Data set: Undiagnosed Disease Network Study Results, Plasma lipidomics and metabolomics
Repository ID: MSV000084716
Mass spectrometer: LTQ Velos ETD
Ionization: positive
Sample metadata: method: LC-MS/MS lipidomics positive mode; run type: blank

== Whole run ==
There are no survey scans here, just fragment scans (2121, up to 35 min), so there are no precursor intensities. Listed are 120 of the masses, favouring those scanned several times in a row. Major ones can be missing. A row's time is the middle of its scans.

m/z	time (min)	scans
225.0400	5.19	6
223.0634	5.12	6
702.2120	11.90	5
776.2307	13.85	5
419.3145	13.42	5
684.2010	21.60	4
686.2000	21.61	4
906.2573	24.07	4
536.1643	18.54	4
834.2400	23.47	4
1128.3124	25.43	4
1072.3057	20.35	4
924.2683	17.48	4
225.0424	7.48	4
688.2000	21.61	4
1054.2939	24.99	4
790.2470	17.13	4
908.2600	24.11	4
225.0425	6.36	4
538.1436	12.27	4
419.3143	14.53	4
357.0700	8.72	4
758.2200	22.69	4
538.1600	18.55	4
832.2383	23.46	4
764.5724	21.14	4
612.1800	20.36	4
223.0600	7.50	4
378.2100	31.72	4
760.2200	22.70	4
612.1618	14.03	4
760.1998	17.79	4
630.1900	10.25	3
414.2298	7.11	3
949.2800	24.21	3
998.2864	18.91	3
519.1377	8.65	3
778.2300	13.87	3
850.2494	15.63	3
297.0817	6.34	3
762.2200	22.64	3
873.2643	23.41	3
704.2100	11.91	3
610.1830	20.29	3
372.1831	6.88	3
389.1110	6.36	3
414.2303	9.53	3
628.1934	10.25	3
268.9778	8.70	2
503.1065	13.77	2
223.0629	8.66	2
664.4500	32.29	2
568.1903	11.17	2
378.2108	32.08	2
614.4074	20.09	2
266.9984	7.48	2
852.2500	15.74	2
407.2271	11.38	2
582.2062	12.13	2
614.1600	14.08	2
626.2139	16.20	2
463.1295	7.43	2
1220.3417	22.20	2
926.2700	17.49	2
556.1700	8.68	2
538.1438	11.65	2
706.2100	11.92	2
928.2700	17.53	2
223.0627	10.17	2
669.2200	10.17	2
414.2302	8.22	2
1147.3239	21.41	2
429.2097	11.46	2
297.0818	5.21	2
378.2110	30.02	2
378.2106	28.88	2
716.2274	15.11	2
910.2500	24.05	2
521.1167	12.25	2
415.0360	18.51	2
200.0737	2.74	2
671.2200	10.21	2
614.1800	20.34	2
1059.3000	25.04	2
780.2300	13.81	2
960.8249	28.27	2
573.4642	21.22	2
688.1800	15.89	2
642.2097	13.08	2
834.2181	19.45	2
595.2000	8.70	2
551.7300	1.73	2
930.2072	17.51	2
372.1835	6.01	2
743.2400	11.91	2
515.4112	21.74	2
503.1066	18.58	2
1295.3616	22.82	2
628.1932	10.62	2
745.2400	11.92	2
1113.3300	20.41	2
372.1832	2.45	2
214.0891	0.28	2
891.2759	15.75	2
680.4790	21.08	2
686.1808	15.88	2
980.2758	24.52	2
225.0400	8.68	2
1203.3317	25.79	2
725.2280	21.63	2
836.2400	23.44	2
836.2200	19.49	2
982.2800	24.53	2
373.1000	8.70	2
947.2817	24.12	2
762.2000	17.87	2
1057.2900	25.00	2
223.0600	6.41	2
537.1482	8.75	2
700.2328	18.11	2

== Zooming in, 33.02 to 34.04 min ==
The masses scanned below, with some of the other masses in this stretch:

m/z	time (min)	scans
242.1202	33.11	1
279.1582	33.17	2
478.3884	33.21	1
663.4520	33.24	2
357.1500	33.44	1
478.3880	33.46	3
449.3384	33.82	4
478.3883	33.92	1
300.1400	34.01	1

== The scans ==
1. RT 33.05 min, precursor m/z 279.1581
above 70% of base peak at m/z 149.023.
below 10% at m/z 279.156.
C16H23O4+; most likely C16H22O4 as [M+H]+. No structure assigned. Likely class: Benzene and substituted derivatives.
Candidates for C16H22O4 [M+H]+, with the chance of each:
- 0.25 Octyl hydrogen phthalate, CCCCCCCCOC(=O)c1ccccc1C(=O)O
- 0.07 Dibutyl phthalate, CCCCOC(=O)c1ccccc1C(=O)OCCCC
- 0.06 Diisobutyl phthalate, CC(C)COC(=O)c1ccccc1C(=O)OCC(C)C
- 0.62 other
Peaks:
- 149.023 = C8H5O3+ loss of C8H18O
- 279.156 = C16H23O4+ precursor

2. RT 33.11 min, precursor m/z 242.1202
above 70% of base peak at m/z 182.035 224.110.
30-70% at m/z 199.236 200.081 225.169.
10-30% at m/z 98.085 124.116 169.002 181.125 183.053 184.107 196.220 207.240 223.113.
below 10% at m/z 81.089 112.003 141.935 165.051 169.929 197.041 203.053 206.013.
Ion formula probably C12H20NO2S+. Some main peaks are unassigned, so the spectrum may be mixed.

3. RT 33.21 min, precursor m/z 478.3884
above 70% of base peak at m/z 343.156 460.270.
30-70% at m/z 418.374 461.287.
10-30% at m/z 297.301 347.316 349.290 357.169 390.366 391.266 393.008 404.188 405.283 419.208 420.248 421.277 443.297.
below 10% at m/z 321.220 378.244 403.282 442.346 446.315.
Ion formula probably C29H52NO4+. This scan alone may not settle the call. Some main peaks are unassigned, so the spectrum may be mixed.

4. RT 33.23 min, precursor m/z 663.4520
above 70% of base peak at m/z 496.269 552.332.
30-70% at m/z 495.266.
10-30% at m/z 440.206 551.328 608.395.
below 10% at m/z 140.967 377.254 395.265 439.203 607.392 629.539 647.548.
[M+H]+ of C42H63O4P, probably Tris(2,4-di-tert-butylphenyl)phosphate, CC(C)(C)c1ccc(OP(=O)(Oc2ccc(C(C)(C)C)cc2C(C)(C)C)Oc2ccc(C(C)(C)C)cc2C(C)(C)C)c(C(C)(C)C)c1.
Candidates for C42H63O4P [M+H]+, with the chance of each:
- 0.81 Tris(2,4-di-tert-butylphenyl)phosphate, CC(C)(C)c1ccc(OP(=O)(Oc2ccc(C(C)(C)C)cc2C(C)(C)C)Oc2ccc(C(C)(C)C)cc2C(C)(C)C)c(C(C)(C)C)c1
- 0.19 other
Peaks:
- 439.203 = C26H32O4P+
- 495.266 = C30H40O4P+ loss of C12H24
- 551.328 = C34H48O4P+ loss of C8H16
- 552.332 = C34H49O4P+•
- 608.395 = C38H57O4P+•

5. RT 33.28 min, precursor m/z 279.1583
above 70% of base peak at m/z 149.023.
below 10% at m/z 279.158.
C16H23O4+; most likely C16H22O4 as [M+H]+. No structure assigned.
Candidates for C16H22O4 [M+H]+, with the chance of each:
- 0.25 Octyl hydrogen phthalate, CCCCCCCCOC(=O)c1ccccc1C(=O)O
- 0.06 Diisobutyl phthalate, CC(C)COC(=O)c1ccccc1C(=O)OCC(C)C
- 0.06 Dibutyl phthalate, CCCCOC(=O)c1ccccc1C(=O)OCCCC
- 0.63 other
Peaks:
- 149.023 = C8H5O3+ loss of C8H18O
- 279.158 = C16H23O4+ precursor

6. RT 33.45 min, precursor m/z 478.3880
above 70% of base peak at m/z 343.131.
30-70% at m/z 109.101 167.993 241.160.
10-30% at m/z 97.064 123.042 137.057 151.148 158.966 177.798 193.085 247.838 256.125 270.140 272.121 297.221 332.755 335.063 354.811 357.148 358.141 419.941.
Ion formula probably C29H52NO4+.

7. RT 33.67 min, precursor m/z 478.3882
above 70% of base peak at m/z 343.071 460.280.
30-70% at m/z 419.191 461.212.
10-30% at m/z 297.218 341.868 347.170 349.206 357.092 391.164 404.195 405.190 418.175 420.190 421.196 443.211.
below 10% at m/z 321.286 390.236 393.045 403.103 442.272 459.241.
Ion formula probably C29H52NO4+. Some main peaks are unassigned, so the spectrum may be mixed.

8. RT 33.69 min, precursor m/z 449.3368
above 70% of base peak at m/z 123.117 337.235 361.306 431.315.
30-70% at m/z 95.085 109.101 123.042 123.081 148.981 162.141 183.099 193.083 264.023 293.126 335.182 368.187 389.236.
Ion formula probably C26H45N2O4+. This scan alone may not settle the call.

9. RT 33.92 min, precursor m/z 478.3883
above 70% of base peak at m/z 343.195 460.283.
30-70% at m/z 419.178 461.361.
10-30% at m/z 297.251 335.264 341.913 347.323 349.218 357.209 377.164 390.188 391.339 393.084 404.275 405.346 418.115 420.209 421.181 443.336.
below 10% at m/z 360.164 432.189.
Ion formula probably C29H52NO4+. Some main peaks are unassigned, so the spectrum may be mixed.

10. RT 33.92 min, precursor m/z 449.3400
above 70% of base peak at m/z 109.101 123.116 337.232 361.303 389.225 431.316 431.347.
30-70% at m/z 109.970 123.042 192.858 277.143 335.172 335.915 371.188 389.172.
Ion formula probably C26H45N2O4+. This scan alone may not settle the call.

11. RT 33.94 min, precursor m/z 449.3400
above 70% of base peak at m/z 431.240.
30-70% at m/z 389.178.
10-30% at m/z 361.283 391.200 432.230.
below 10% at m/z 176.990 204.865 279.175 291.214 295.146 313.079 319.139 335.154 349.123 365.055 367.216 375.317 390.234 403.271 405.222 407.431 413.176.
Ion formula probably C26H45N2O4+. This scan alone may not settle the call. Some main peaks are unassigned, so the spectrum may be mixed.

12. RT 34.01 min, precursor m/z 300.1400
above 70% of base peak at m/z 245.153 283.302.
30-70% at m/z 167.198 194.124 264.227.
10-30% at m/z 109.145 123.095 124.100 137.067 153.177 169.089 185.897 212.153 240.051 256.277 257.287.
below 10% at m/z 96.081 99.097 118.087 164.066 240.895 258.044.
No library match. No formula scored well. Small ions: 118.087 C5H12NO2+, 96.081 C6H10N+.

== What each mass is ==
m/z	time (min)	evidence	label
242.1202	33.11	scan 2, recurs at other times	tentatively C12H20NO2S+ (the spectrum may be mixed) (perhaps background, or a peak's tail)
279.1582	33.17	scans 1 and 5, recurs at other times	probably C16H22O4 [M+H]+ (perhaps background, or a peak's tail)
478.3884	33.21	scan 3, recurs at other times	tentatively C29H52NO4+ (the spectrum may be mixed) (perhaps background, or a peak's tail)
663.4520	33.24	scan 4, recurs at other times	likely Tris(2,4-di-tert-butylphenyl)phosphate, C42H63O4P [M+H]+, usually a lab contaminant (perhaps background, or a peak's tail)
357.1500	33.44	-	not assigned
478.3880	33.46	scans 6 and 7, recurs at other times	tentatively C29H52NO4+ (perhaps background, or a peak's tail)
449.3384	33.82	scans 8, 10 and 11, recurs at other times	tentatively C26H45N2O4+ (perhaps background, or a peak's tail)
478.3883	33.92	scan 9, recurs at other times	tentatively C29H52NO4+ (the spectrum may be mixed) (perhaps background, or a peak's tail)
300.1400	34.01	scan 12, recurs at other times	not assigned (perhaps background, or a peak's tail)